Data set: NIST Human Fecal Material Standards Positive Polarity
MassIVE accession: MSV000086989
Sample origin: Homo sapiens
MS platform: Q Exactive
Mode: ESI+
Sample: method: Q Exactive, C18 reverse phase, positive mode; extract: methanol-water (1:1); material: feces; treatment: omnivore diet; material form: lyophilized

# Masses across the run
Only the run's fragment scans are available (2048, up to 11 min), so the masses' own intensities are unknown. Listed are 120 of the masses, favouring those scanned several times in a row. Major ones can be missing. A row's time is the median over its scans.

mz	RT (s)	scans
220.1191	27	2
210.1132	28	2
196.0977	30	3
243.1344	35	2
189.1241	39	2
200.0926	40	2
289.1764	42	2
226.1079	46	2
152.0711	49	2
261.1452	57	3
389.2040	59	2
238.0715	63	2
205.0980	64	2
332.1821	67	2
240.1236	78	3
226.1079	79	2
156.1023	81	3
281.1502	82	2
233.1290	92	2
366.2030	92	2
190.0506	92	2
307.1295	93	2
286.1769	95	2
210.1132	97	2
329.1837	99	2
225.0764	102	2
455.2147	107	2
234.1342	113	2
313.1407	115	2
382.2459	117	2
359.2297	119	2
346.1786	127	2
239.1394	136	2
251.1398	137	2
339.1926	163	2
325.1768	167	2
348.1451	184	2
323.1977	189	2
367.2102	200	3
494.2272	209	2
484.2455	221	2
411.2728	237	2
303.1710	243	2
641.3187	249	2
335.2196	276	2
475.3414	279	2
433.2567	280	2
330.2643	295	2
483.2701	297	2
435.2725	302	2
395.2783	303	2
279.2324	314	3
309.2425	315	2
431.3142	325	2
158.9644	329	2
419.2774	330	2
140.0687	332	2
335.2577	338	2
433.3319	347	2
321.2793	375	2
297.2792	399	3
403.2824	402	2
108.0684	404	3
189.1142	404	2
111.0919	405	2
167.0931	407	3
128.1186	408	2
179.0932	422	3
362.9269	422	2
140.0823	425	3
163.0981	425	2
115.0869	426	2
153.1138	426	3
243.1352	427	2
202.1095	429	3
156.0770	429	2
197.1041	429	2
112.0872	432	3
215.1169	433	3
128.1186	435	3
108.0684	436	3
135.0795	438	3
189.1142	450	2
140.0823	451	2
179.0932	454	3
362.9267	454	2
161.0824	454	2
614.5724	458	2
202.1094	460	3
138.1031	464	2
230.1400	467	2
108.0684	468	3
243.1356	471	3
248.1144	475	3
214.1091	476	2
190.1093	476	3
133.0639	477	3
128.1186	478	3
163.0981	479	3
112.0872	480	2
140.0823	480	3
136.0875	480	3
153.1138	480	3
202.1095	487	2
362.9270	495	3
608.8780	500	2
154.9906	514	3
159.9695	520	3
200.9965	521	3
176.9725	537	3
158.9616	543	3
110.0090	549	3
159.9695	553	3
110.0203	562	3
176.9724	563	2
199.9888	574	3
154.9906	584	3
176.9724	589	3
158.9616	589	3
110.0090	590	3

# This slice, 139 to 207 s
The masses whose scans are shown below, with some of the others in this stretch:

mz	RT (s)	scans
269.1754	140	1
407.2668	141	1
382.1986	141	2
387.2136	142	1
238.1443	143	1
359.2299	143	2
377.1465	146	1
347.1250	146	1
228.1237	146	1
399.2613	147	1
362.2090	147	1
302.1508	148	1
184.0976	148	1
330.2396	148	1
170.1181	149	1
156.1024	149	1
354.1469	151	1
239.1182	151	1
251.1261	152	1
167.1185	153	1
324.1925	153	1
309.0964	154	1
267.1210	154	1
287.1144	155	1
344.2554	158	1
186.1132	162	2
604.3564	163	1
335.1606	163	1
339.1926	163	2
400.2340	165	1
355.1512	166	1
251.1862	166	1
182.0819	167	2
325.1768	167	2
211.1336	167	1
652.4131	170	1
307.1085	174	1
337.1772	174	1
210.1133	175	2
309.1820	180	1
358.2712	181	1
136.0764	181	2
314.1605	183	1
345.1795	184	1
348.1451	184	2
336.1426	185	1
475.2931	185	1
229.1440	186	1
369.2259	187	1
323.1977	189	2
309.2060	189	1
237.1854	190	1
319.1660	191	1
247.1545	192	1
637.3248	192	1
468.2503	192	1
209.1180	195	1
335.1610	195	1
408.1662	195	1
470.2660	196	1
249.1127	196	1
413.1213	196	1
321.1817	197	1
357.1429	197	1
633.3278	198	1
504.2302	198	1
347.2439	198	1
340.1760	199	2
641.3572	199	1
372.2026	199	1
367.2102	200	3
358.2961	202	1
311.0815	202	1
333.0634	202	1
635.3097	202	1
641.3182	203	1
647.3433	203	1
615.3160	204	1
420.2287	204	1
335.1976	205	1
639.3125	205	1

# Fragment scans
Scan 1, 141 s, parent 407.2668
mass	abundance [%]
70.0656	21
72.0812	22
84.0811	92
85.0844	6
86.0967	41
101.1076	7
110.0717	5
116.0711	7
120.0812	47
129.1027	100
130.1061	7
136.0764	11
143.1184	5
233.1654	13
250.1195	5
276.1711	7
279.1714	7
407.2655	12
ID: C21H35N4O4+; most likely C21H34N4O4 as [M+H]+. No structure assigned. Estimated probability 0.97.
Structure candidates for C21H34N4O4 [M+H]+, most likely first:
- 17% Lys-Leu-Phe, CC(C)CC(NC(=O)C(N)CCCCN)C(=O)NC(Cc1ccccc1)C(=O)O
- 12% Lys-Ile-Phe, CCC(C)C(NC(=O)C(N)CCCCN)C(=O)NC(Cc1ccccc1)C(=O)O
- 5% Leu-Lys-Phe, CC(C)CC(N)C(=O)NC(CCCCN)C(=O)NC(Cc1ccccc1)C(=O)O
- 66% not listed
Fragment ions:
- m/z 70.0656 C4H8N+
- m/z 72.0812 C4H10N+
- m/z 84.0811 C5H10N+
- m/z 86.0967 C5H12N+
- m/z 101.1076 C5H13N2+
- m/z 110.0717 C5H8N3+
- m/z 116.0711 C5H10NO2+
- m/z 120.0812 C8H10N+
- m/z 129.1027 C6H13N2O+
- m/z 136.0764 C8H10NO+
- m/z 143.1184 C7H15N2O+
- m/z 233.1654 C14H21N2O+
- m/z 250.1195 C12H16N3O3+
- m/z 276.1711 C15H22N3O2+
- m/z 279.1714 C15H23N2O3+
- m/z 407.2655 C21H35N4O4+ (precursor)

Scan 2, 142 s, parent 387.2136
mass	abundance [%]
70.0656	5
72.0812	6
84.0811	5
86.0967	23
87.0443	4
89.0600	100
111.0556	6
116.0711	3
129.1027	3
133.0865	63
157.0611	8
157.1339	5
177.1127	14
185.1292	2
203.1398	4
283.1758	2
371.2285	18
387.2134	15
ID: Tentative formulas, best first: C18H31N2O7+ 0.51. The first would be C18H30N2O7 as [M+H]+. Under C18H31N2O7+: assigned product ions: 203.1398 C9H19N2O3+, 177.1127 C8H17O4+, 157.1339 C8H17N2O+, 157.0611 C6H9N2O3+, 133.0865 C6H13O3+, 111.0556 C5H7N2O+, 89.0600 C4H9O2+, 87.0443 C4H7O2+, 86.0967 C5H12N+, 84.0811 C5H10N+, 72.0812 C4H10N+, 70.0656 C4H8N+.

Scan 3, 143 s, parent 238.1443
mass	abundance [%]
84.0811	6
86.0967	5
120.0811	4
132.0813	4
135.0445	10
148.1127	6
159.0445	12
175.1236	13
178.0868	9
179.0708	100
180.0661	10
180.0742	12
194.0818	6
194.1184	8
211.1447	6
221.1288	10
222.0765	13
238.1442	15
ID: C13H20NO3+; most likely C13H20NO3 as [M]+. No structure assigned. Estimated probability 0.76.
Fragment ions:
- m/z 84.0811 C5H10N+
- m/z 86.0967 C5H12N+
- m/z 120.0811 C8H10N+
- m/z 135.0445 C8H7O2+
- m/z 148.1127 C10H14N+ (loss of C3H6O3)
- m/z 178.0868 C10H12NO2+ (loss of C3H8O)
- m/z 179.0708 C10H11O3+ (loss of C3H9N)
- m/z 180.0661 C9H10NO3+ (loss of C4H10)
- m/z 194.0818 C10H12NO3+ (loss of C3H8)
- m/z 194.1184 C11H16NO2+ (loss of C2H4O)
- m/z 238.1442 C13H20NO3+ (precursor)

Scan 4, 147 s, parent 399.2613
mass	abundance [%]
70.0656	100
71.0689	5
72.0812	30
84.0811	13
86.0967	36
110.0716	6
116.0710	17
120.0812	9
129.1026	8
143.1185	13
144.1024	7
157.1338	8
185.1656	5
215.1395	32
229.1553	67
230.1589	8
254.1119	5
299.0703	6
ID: Tentatively CCC(C)C(NC(=O)C1CCCN1C(=O)C(NC(=O)C(C)N)C(C)C)C(=O)O or a related isomer (C19H34N4O5, [M+H]+). Estimated probability 0.52. Likely class: Polypeptides.
Structure candidates for C19H34N4O5 [M+H]+, most likely first:
- 12% CCC(C)C(NC(=O)C1CCCN1C(=O)C(NC(=O)C(C)N)C(C)C)C(=O)O
- 4% CCC(C)C(NC(=O)C1CCCN1C(=O)C(C)NC(=O)C(N)C(C)C)C(=O)O (in silico)
- 84% not listed
Fragment ions:
- m/z 70.0656 C4H8N+
- m/z 72.0812 C4H10N+
- m/z 84.0811 C5H10N+
- m/z 86.0967 C5H12N+
- m/z 110.0716 C5H8N3+
- m/z 116.0710 C5H10NO2+
- m/z 120.0812 C8H10N+
- m/z 129.1026 C6H13N2O+
- m/z 143.1185 C7H15N2O+
- m/z 144.1024 C7H14NO2+
- m/z 157.1338 C8H17N2O+
- m/z 185.1656 C10H21N2O+
- m/z 215.1395 C10H19N2O3+
- m/z 229.1553 C11H21N2O3+

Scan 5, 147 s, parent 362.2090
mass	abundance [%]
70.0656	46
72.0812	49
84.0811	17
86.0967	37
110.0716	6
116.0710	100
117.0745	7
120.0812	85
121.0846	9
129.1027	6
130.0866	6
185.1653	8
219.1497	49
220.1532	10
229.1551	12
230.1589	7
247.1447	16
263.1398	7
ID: Tentatively Val-Phe-Pro, CC(C)C(N)C(=O)NC(Cc1ccccc1)C(=O)N1CCCC1C(=O)O or a related isomer (C19H27N3O4, [M+H]+). Estimated probability 0.51. Likely class: Carboxylic acids and derivatives.
Structure candidates for C19H27N3O4 [M+H]+, most likely first:
- 43% Val-Phe-Pro, CC(C)C(N)C(=O)NC(Cc1ccccc1)C(=O)N1CCCC1C(=O)O
- 57% not listed
Fragment ions:
- m/z 70.0656 C4H8N+
- m/z 72.0812 C4H10N+
- m/z 84.0811 C5H10N+
- m/z 86.0967 C5H12N+
- m/z 110.0716 C5H8N3+
- m/z 116.0710 C5H10NO2+
- m/z 120.0812 C8H10N+
- m/z 129.1027 C6H13N2O+
- m/z 130.0866 C6H12NO2+
- m/z 185.1653 C10H21N2O+
- m/z 219.1497 C13H19N2O+
- m/z 229.1551 C11H21N2O3+
- m/z 247.1447 C14H19N2O2+
- m/z 263.1398 C14H19N2O3+ (loss of C5H9NO)

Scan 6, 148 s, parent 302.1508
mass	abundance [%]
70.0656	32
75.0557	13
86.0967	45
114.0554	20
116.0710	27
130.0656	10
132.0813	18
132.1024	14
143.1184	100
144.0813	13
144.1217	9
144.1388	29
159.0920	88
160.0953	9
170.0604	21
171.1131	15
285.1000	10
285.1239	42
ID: Likely trp-pro, NC(Cc1c[nH]c2ccccc12)C(=O)N1CCCC1C(=O)O or a close isomer (C16H19N3O3, [M+H]+). Estimated probability 0.80. Likely class: Carboxylic acids and derivatives.
Fragment ions:
- m/z 70.0656 C4H8N+
- m/z 75.0557 C2H7N2O+
- m/z 86.0967 C5H12N+
- m/z 114.0554 C5H8NO2+
- m/z 116.0710 C5H10NO2+
- m/z 130.0656 C9H8N+
- m/z 132.0813 C9H10N+
- m/z 132.1024 C6H14NO2+
- m/z 143.1184 C7H15N2O+
- m/z 144.0813 C10H10N+
- m/z 159.0920 C10H11N2+
- m/z 170.0604 C11H8NO+
- m/z 171.1131 C8H15N2O2+
- m/z 285.1239 C16H17N2O3+ (loss of NH3)

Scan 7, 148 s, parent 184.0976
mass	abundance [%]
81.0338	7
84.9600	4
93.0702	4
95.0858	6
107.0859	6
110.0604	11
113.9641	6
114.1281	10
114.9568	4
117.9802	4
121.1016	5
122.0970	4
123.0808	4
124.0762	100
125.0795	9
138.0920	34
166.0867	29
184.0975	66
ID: C9H14NO3+; most likely C9H13NO3 as [M+H]+. No structure assigned. Estimated probability 0.88.
Structure candidates for C9H13NO3 [M+H]+, most likely first:
- 7% CC1(C)OC(=O)C2C(=O)NCCC21
- 4% O=C(O)CC12CCCN1C(=O)CC2 (in silico)
- 89% not listed
Fragment ions:
- m/z 81.0338 C5H5O+
- m/z 95.0858 C7H11+ (loss of C2H3NO3)
- m/z 107.0859 C8H11+ (loss of CH3NO3)
- m/z 110.0604 C6H8NO+ (loss of C3H6O2)
- m/z 124.0762 C7H10NO+ (loss of C2H4O2)
- m/z 138.0920 C8H12NO+ (loss of CH2O2)
- m/z 166.0867 C9H12NO2+ (loss of H2O)
- m/z 184.0975 C9H14NO3+ (precursor)

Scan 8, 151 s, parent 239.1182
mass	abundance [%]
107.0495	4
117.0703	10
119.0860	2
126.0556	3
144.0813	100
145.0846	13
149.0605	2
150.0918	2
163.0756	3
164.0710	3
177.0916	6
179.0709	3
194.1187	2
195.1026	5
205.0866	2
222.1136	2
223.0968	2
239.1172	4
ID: Tentative composition C15H15N2O+. Estimated probability 0.66.
Structure candidates for C15H14N2O [M+H]+, most likely first:
- 10% 1-[2-(1H-indol-3-yl)ethyl]pyrrole-2-carbaldehyde, O=Cc1cccn1CCc1c[nH]c2ccccc12
- 4% C#CC=CC(=O)NCCc1c[nH]c2ccccc12 (in silico)
- 86% not listed
Fragment ions:
- m/z 117.0703 C9H9+
- m/z 144.0813 C10H10N+ (loss of C5H5NO)
- m/z 239.1172 C15H15N2O+ (precursor)

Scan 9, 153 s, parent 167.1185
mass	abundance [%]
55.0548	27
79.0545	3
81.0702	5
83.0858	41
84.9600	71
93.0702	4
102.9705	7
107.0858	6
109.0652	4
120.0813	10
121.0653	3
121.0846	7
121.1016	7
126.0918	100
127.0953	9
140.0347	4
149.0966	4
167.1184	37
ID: Tentative composition C9H15N2O+. Estimated probability 0.63.
Fragment ions:
- m/z 55.0548 C4H7+
- m/z 81.0702 C6H9+ (loss of C3H6N2O)
- m/z 83.0858 C6H11+ (loss of C3H4N2O)
- m/z 93.0702 C7H9+ (loss of C2H6N2O)
- m/z 107.0858 C8H11+ (loss of CH4N2O)
- m/z 120.0813 C8H10N+ (loss of CH5NO)
- m/z 126.0918 C7H12NO+ (loss of C2H3N)
- m/z 167.1184 C9H15N2O+ (precursor)

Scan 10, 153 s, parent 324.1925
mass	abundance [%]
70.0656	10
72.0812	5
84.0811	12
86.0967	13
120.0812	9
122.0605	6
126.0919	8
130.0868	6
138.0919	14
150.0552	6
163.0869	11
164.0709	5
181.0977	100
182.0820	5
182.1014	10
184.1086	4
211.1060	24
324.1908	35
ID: Tentative composition C16H26N3O4+. This scan alone may not settle the call. Estimated probability 0.71.
Fragment ions:
- m/z 70.0656 C4H8N+
- m/z 72.0812 C4H10N+
- m/z 84.0811 C5H10N+
- m/z 86.0967 C5H12N+
- m/z 120.0812 C8H10N+
- m/z 122.0605 C7H8NO+
- m/z 126.0919 C7H12NO+
- m/z 130.0868 C6H12NO2+
- m/z 138.0919 C8H12NO+
- m/z 150.0552 C8H8NO2+
- m/z 163.0869 C9H11N2O+
- m/z 164.0709 C9H10NO2+
- m/z 181.0977 C9H13N2O2+
- m/z 182.0820 C9H12NO3+
- m/z 184.1086 C8H14N3O2+
- m/z 324.1908 C16H26N3O4+ (precursor)

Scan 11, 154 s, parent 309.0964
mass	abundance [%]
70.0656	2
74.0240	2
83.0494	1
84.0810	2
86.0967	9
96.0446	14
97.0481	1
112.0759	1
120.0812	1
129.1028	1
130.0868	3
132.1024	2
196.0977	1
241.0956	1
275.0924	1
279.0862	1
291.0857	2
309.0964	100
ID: [M+Na]+ of C14H14N4O3; best candidate, uncertain: 10-(2-hydroxyethyl)-7,8-dimethylbenzo[g]pteridine-2,4-dione, Cc1cc2nc3c(=O)[nH]c(=O)nc-3n(CCO)c2cc1C. This ion alone may not settle the call. Estimated probability 0.58.
Fragment ions:
- m/z 70.0656 C4H8N+
- m/z 74.0240 C2H4NO2+
- m/z 83.0494 C5H7O+
- m/z 84.0810 C5H10N+
- m/z 96.0446 C5H6NO+
- m/z 112.0759 C6H10NO+
- m/z 120.0812 C8H10N+
- m/z 241.0956 C12H14N2NaO2+ (loss of C2N2O)
- m/z 279.0862 C13H12N4NaO2+ (loss of CH2O)
- m/z 291.0857 C14H12N4NaO2+ (loss of H2O)
- m/z 309.0964 C14H14N4NaO3+ (precursor)

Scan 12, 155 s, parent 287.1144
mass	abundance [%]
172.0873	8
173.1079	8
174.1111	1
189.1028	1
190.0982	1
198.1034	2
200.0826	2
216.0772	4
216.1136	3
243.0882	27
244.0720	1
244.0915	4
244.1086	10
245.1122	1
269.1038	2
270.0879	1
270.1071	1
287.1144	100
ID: Elutes with scan 11, and the two masses fit one molecule, C14H14N4O3, as [M+Na]+ there and [M+H]+ here. [M+H]+ of C14H14N4O3, probably 10-(2-hydroxyethyl)-7,8-dimethylbenzo[g]pteridine-2,4-dione, Cc1cc2nc3c(=O)[nH]c(=O)nc-3n(CCO)c2cc1C. Estimated probability 0.75. Likely class: Pteridines and derivatives.
Structure candidates for C14H14N4O3 [M+H]+, most likely first:
- 75% 10-(2-hydroxyethyl)-7,8-dimethylbenzo[g]pteridine-2,4-dione, Cc1cc2nc3c(=O)[nH]c(=O)nc-3n(CCO)c2cc1C
- 25% not listed
Fragment ions:
- m/z 172.0873 C10H10N3+
- m/z 173.1079 C11H13N2+
- m/z 189.1028 C11H13N2O+ (loss of C3H2N2O2)
- m/z 198.1034 C12H12N3+ (loss of C2H3NO3)
- m/z 200.0826 C11H10N3O+ (loss of C3H5NO2)
- m/z 216.0772 C11H10N3O2+ (loss of C3H5NO)
- m/z 216.1136 C12H14N3O+ (loss of C2HNO2)
- m/z 243.0882 C12H11N4O2+ (loss of C2H4O)
- m/z 244.1086 C13H14N3O2+ (loss of HNCO)
- m/z 269.1038 C14H13N4O2+ (loss of H2O)
- m/z 270.0879 C14H12N3O3+ (loss of NH3)
- m/z 287.1144 C14H15N4O3+ (precursor)

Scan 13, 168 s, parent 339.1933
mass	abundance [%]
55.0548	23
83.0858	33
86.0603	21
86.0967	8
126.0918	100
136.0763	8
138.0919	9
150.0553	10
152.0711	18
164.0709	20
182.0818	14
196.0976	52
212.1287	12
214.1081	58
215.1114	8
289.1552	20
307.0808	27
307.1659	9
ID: By mass alone: 152.0711 C8H10NO2+, 138.0919 C8H12NO+, 136.0763 C8H10NO+, 126.0918 C7H12NO+, 86.0967 C5H12N+, 86.0603 C4H8NO+, 83.0858 C6H11+, 55.0548 C4H7+.

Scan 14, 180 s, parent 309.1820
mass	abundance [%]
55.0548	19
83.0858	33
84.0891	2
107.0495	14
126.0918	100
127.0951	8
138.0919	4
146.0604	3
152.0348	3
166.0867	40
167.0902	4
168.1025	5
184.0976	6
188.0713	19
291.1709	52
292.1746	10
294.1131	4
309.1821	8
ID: Tentative composition C16H25N2O4+. This ion alone may not settle the call. Estimated probability 0.62.
Fragment ions:
- m/z 55.0548 C4H7+
- m/z 83.0858 C6H11+
- m/z 107.0495 C7H7O+
- m/z 126.0918 C7H12NO+
- m/z 138.0919 C8H12NO+
- m/z 166.0867 C9H12NO2+
- m/z 168.1025 C9H14NO2+
- m/z 184.0976 C9H14NO3+
- m/z 291.1709 C16H23N2O3+ (loss of H2O)
- m/z 309.1821 C16H25N2O4+ (precursor)

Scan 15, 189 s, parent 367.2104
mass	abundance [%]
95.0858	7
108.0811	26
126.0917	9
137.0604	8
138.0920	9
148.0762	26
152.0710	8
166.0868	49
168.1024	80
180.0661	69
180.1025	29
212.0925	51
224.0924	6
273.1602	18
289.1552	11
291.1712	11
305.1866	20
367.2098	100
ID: Tentative composition C18H32NaO6+. This ion alone may not settle the call. Much of the strong signal is not assigned to this ion.

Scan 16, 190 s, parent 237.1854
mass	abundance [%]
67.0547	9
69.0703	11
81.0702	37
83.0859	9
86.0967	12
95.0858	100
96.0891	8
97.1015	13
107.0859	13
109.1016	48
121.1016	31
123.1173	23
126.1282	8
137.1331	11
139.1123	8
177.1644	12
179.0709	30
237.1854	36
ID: Neutral losses: C2H4O2 to 177.1644. By mass alone: 139.1123 C9H15O+, 137.1331 C10H17+, 123.1173 C9H15+, 121.1016 C9H13+, 109.1016 C8H13+, 107.0859 C8H11+, 97.1015 C7H13+, 95.0858 C7H11+, 86.0967 C5H12N+, 83.0859 C6H11+, 81.0702 C6H9+, 69.0703 C5H9+, 67.0547 C5H7+.

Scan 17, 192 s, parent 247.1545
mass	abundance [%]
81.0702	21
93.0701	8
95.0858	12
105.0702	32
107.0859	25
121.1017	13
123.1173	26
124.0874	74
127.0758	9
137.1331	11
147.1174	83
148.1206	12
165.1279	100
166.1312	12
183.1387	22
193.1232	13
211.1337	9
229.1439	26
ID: C12H23O5+; most likely C12H22O5 as [M+H]+. No structure assigned. Estimated probability 0.99.
Structure candidates for C12H22O5 [M+H]+, most likely first:
- 10% 3-hydroxydodecanedioic acid, O=C(O)CCCCCCCCC(O)CC(=O)O
- 4% 5-hydroxydodecanedioic acid, O=C(O)CCCCCCC(O)CCCC(=O)O
- 4% 2-hydroxydodecanedioic acid, O=C(O)CCCCCCCCCC(O)C(=O)O
- 82% not listed
Fragment ions:
- m/z 81.0702 C6H9+
- m/z 93.0701 C7H9+
- m/z 95.0858 C7H11+
- m/z 105.0702 C8H9+
- m/z 107.0859 C8H11+
- m/z 121.1017 C9H13+
- m/z 123.1173 C9H15+
- m/z 127.0758 C7H11O2+
- m/z 137.1331 C10H17+
- m/z 147.1174 C11H15+
- m/z 165.1279 C11H17O+
- m/z 183.1387 C11H19O2+ (loss of CH2O2 + H2O)
- m/z 193.1232 C12H17O2+ (loss of 3 H2O)
- m/z 211.1337 C12H19O3+ (loss of 2 H2O)
- m/z 229.1439 C12H21O4+ (loss of H2O)

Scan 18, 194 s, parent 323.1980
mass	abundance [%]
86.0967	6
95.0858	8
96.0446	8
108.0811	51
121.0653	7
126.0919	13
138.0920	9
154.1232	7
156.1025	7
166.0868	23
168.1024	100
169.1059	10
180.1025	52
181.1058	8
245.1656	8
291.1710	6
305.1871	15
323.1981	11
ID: Tentative composition C17H27N2O4+. Estimated probability 0.64.
Fragment ions:
- m/z 86.0967 C5H12N+
- m/z 95.0858 C7H11+
- m/z 96.0446 C5H6NO+
- m/z 108.0811 C7H10N+
- m/z 121.0653 C8H9O+
- m/z 126.0919 C7H12NO+
- m/z 138.0920 C8H12NO+
- m/z 154.1232 C9H16NO+
- m/z 156.1025 C8H14NO2+
- m/z 166.0868 C9H12NO2+
- m/z 168.1024 C9H14NO2+
- m/z 180.1025 C10H14NO2+
- m/z 245.1656 C15H21N2O+ (loss of C2H6O3)
- m/z 291.1710 C16H23N2O3+ (loss of CH4O)
- m/z 305.1871 C17H25N2O3+ (loss of H2O)
- m/z 323.1981 C17H27N2O4+ (precursor)

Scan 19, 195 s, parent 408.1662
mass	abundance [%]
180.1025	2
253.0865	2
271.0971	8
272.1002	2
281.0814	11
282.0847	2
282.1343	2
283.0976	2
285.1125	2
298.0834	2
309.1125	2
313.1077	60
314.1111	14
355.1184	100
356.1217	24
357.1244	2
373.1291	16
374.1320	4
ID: [M+NH4]+ of C20H22O8; best candidate, uncertain: COc1cc(CCC(=O)O)cc(-c2cc(CCC(=O)O)cc(OC)c2O)c1O. Estimated probability 0.64. Likely class: Phenylpropanoic acids.
Structure candidates for C20H22O8 [M+NH4]+, most likely first:
- 64% COc1cc(CCC(=O)O)cc(-c2cc(CCC(=O)O)cc(OC)c2O)c1O
- 36% not listed
Fragment ions:
- m/z 271.0971 C16H15O4+
- m/z 281.0814 C17H13O4+
- m/z 313.1077 C18H17O5+
- m/z 355.1184 C20H19O6+ (loss of 2 H2O + NH3)
- m/z 373.1291 C20H21O7+ (loss of H2O + NH3)

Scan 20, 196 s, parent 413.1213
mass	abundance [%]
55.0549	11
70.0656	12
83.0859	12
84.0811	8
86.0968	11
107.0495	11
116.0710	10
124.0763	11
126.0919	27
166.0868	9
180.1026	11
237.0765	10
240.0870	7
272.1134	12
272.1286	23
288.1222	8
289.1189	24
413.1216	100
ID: Comes out with scan 19, and together they fit one molecule, C20H22O8, as [M+NH4]+ there and [M+Na]+ here. Without that clue: By mass alone: 126.0919 C7H12NO+, 124.0763 C7H10NO+, 116.0710 C5H10NO2+, 107.0495 C7H7O+, 86.0968 C5H12N+, 84.0811 C5H10N+, 83.0859 C6H11+, 70.0656 C4H8N+, 55.0549 C4H7+. Commonly read as 86.0968 (leucine or isoleucine immonium), 84.0811 (lysine or pipecolate immonium), 70.0656 (proline immonium), though other structures fit. Tentative formulas, best first: C17H21N2O10+ 0.13.

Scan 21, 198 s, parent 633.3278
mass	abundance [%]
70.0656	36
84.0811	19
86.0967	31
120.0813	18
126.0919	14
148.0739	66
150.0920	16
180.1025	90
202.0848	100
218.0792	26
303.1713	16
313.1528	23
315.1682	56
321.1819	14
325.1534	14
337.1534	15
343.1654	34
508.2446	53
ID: Tentative composition C33H46N4NaO7+. This ion alone may not settle the call. Estimated probability 0.71.
Fragment ions:
- m/z 70.0656 C4H8N+
- m/z 84.0811 C5H10N+
- m/z 86.0967 C5H12N+
- m/z 120.0813 C8H10N+
- m/z 126.0919 C7H12NO+
- m/z 148.0739 C7H11NNaO+
- m/z 150.0920 C9H12NO+
- m/z 180.1025 C10H14NO2+
- m/z 202.0848 C10H13NNaO2+
- m/z 218.0792 C10H13NNaO3+
- m/z 303.1713 C17H23N2O3+
- m/z 321.1819 C17H25N2O4+
- m/z 325.1534 C17H22N2NaO3+
- m/z 337.1534 C18H22N2NaO3+
- m/z 343.1654 C19H23N2O4+

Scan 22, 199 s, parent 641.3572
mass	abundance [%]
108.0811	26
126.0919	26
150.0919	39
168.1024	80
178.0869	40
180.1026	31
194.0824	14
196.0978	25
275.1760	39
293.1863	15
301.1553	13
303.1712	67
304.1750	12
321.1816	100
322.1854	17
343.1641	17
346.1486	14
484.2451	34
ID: Tentative composition C34H49N4O8+. This ion alone may not settle the call. Estimated probability 0.51.
Fragment ions:
- m/z 108.0811 C7H10N+
- m/z 126.0919 C7H12NO+
- m/z 150.0919 C9H12NO+
- m/z 168.1024 C9H14NO2+
- m/z 178.0869 C10H12NO2+
- m/z 180.1026 C10H14NO2+
- m/z 194.0824 C10H12NO3+
- m/z 196.0978 C10H14NO3+
- m/z 275.1760 C16H23N2O2+
- m/z 293.1863 C16H25N2O3+
- m/z 301.1553 C17H21N2O3+
- m/z 303.1712 C17H23N2O3+
- m/z 321.1816 C17H25N2O4+
- m/z 343.1641 C16H25NO7+•
- m/z 484.2451 C26H34N3O6+

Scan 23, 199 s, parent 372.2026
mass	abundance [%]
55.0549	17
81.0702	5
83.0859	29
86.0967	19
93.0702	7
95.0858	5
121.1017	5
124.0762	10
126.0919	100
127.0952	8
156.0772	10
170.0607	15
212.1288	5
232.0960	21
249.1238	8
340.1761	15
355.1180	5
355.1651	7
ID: Neutral losses: CH4O to 340.1761. By mass alone: 156.0772 C6H10N3O2+, 126.0919 C7H12NO+, 124.0762 C7H10NO+, 121.1017 C9H13+, 95.0858 C7H11+, 93.0702 C7H9+, 86.0967 C5H12N+, 83.0859 C6H11+, 81.0702 C6H9+, 55.0549 C4H7+. Commonly read as 86.0967 (leucine or isoleucine immonium), though other structures fit. Tentative formulas, best first: C18H30NO7+ 0.50.

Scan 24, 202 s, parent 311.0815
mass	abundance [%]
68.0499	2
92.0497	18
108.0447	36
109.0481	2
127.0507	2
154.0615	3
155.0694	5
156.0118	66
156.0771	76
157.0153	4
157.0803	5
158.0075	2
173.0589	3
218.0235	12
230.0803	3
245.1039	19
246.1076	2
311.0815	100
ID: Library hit: Sulfadimethoxine; C12H14N4O4S; [M+H]+; COc1cc(NS(=O)(=O)c2ccc(N)cc2)nc(OC)n1. The isomer Sulfadoxine (COc1ncnc(NS(=O)(=O)c2ccc(N)cc2)c1OC) fits about as well. Class: Benzenoids > Benzene and substituted derivatives.
Fragment ions:
- m/z 92.0497 C6H6N+
- m/z 108.0447 C6H6NO+
- m/z 127.0507 C5H7N2O2+
- m/z 154.0615 C6H8N3O2+
- m/z 156.0118 C6H6NO2S+
- m/z 156.0771 C6H10N3O2+
- m/z 218.0235 C6H8N3O4S+ (loss of C6H7N)
- m/z 245.1039 C12H13N4O2+ (loss of H2O2S)
- m/z 311.0815 C12H15N4O4S+ (precursor)

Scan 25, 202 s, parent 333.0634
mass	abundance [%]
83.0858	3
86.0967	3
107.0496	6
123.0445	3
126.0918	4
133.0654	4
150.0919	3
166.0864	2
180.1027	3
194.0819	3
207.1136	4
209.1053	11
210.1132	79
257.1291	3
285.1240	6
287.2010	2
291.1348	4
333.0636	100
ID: Comes out with scan 24, and the two masses fit one molecule, C12H14N4O4S, as [M+H]+ there and [M+Na]+ here. The ion is then C12H14N4NaO4S+.

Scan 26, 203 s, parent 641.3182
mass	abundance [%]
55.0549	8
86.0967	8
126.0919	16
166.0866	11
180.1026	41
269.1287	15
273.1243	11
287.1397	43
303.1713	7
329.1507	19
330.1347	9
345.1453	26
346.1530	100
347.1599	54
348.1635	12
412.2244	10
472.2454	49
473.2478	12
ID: By mass alone: 126.0919 C7H12NO+, 86.0967 C5H12N+, 55.0549 C4H7+.

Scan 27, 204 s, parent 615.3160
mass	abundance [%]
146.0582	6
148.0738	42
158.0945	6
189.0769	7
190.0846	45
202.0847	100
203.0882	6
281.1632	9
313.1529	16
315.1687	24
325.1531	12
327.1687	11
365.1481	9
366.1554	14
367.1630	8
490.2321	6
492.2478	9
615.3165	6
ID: [M+Na]+ of C33H44N4O6; best candidate, uncertain: Urobilinogen, CCC1=C(C)C(Cc2[nH]c(Cc3[nH]c(CC4NC(=O)C(C)=C4CC)c(C)c3CCC(=O)O)c(CCC(=O)O)c2C)NC1=O. Estimated probability 0.63. Likely class: Tetrapyrroles and derivatives.
Structure candidates for C33H44N4O6 [M+Na]+, most likely first:
- 63% Urobilinogen, CCC1=C(C)C(Cc2[nH]c(Cc3[nH]c(CC4NC(=O)C(C)=C4CC)c(C)c3CCC(=O)O)c(CCC(=O)O)c2C)NC1=O
- 4% CCC1=C(C)C(Cc2[nH]c(Cc3[nH]c(CC4NC(=O)C(CC)=C4C)c(C)c3CCC(=O)O)c(CCC(=O)O)c2C)NC1=O
- 33% not listed
Fragment ions:
- m/z 146.0582 C7H9NNaO+
- m/z 148.0738 C7H11NNaO+
- m/z 158.0945 C9H13NNa+
- m/z 190.0846 C9H13NNaO2+
- m/z 202.0847 C10H13NNaO2+
- m/z 281.1632 C16H22N2NaO+
- m/z 315.1687 C16H24N2NaO3+
- m/z 325.1531 C17H22N2NaO3+
- m/z 327.1687 C17H24N2NaO3+
- m/z 490.2321 C26H33N3NaO5+
- m/z 492.2478 C26H35N3NaO5+
- m/z 615.3165 C33H44N4NaO6+ (precursor)

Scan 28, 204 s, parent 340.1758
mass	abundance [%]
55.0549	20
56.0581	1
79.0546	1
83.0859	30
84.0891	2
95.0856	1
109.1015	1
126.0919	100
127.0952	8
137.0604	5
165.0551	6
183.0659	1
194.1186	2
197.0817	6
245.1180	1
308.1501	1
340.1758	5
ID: Tentative composition C17H26NO6+. Estimated probability 0.86.
Fragment ions:
- m/z 55.0549 C4H7+
- m/z 83.0859 C6H11+
- m/z 126.0919 C7H12NO+
- m/z 137.0604 C8H9O2+
- m/z 165.0551 C9H9O3+
- m/z 197.0817 C10H13O4+
- m/z 340.1758 C17H26NO6+ (precursor)

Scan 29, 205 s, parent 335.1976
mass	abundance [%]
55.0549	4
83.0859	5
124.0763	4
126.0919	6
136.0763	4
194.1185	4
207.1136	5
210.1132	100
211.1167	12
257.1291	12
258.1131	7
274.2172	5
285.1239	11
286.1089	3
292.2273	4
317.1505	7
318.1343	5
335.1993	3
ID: By mass alone: 126.0919 C7H12NO+. Tentative formulas, best first: C18H27N2O4+ 0.12.

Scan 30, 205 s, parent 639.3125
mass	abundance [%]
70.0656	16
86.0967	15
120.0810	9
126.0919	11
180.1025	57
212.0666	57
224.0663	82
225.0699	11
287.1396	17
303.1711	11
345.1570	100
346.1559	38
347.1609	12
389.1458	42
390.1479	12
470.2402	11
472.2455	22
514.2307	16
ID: By mass alone: 126.0919 C7H12NO+, 120.0810 C8H10N+, 86.0967 C5H12N+, 70.0656 C4H8N+. Commonly read as 86.0967 (leucine or isoleucine immonium), 70.0656 (proline immonium), though other structures fit.

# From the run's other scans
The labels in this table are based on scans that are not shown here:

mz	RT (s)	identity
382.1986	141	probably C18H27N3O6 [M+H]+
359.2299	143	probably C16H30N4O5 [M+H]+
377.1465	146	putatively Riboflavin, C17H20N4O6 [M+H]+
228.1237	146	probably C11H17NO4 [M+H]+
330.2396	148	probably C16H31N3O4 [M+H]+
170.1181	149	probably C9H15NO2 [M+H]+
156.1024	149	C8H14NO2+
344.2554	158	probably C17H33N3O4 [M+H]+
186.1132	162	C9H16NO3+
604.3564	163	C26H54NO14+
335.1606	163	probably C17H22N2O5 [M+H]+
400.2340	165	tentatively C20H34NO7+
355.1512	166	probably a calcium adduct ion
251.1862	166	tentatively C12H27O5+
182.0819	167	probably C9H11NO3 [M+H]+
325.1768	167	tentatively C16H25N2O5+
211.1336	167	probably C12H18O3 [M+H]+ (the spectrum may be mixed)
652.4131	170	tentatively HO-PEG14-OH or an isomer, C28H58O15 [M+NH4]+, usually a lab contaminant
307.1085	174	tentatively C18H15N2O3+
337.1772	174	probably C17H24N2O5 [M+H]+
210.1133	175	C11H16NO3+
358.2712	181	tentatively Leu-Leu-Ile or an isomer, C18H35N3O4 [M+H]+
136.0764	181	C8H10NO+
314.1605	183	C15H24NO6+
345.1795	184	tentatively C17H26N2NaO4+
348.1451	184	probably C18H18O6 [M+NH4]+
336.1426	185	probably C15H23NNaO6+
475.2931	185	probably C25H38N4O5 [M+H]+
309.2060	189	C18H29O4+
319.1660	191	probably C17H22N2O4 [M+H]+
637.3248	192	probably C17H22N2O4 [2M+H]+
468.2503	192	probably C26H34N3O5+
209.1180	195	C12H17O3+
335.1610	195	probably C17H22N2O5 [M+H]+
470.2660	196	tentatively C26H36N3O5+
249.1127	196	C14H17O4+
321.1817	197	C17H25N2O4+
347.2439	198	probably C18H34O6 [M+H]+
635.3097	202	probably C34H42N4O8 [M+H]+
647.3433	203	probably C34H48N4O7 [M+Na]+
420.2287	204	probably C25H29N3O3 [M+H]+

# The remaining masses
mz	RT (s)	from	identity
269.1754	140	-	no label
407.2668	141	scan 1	probably C21H34N4O4 [M+H]+
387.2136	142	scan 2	no label
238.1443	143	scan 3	probably C13H20NO3 [M]+
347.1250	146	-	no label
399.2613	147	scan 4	tentatively CCC(C)C(NC(=O)C1CCCN1C(=O)C(NC(=O)C(C)N)C(C)C)C(=O)O or an isomer, C19H34N4O5 [M+H]+
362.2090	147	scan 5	tentatively Val-Phe-Pro or an isomer, C19H27N3O4 [M+H]+
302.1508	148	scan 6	likely trp-pro or an isomer, C16H19N3O3 [M+H]+
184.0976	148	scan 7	probably C9H13NO3 [M+H]+
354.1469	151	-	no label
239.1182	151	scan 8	tentatively C15H15N2O+
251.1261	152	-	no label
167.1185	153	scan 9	tentatively C9H15N2O+
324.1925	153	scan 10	tentatively C16H26N3O4+
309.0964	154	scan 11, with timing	probably [M+Na]+ of the molecule that gives 287.1144 (C14H14N4O3)
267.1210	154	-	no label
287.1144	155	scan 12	likely 10-(2-hydroxyethyl)-7,8-dimethylbenzo[g]pteridine-2,4-dione, C14H14N4O3 [M+H]+
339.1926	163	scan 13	no label
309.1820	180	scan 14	tentatively C16H25N2O4+
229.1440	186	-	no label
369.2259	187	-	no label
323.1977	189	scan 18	tentatively C17H27N2O4+
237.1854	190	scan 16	no label
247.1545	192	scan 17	probably C12H22O5 [M+H]+
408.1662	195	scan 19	tentatively COc1cc(CCC(=O)O)cc(-c2cc(CCC(=O)O)cc(OC)c2O)c1O, C20H22O8 [M+NH4]+
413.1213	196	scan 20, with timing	probably [M+Na]+ of the molecule that gives 408.1662 (C20H22O8)
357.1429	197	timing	probably [M+Na]+ of the molecule that gives 335.1610 (C17H22N2O5)
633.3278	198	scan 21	tentatively C33H46N4NaO7+
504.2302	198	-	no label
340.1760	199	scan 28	tentatively C17H26NO6+
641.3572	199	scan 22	tentatively C34H49N4O8+
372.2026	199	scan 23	no label
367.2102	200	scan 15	tentatively C18H32NaO6+ (the spectrum may be mixed)
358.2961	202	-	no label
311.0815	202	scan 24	putatively Sulfadimethoxine or an isomer, C12H14N4O4S [M+H]+, often an added standard
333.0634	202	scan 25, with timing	probably [M+Na]+ of the molecule that gives 311.0815 (putatively Sulfadimethoxine or an isomer), often an added standard
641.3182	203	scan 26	no label
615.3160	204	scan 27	tentatively Urobilinogen, C33H44N4O6 [M+Na]+
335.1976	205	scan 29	no label
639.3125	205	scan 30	no label

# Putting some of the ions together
- At 155 s, 2 masses probably come from one molecule, likely 10-(2-hydroxyethyl)-7,8-dimethylbenzo[g]pteridine-2,4-dione (C14H14N4O3): 287.1144 [M+H]+ and 309.0964 [M+Na]+.
- At 195 s, 2 masses probably come from one molecule, C17H22N2O5: 335.1610 [M+H]+ and 357.1429 [M+Na]+.
- At 195 s, 2 masses probably come from one molecule, tentatively COc1cc(CCC(=O)O)cc(-c2cc(CCC(=O)O)cc(OC)c2O)c1O (C20H22O8): 408.1662 [M+NH4]+ and 413.1213 [M+Na]+.
- At 202 s, 2 masses probably come from one molecule, putatively Sulfadimethoxine or an isomer (C12H14N4O4S), often an added standard: 311.0815 [M+H]+ and 333.0634 [M+Na]+.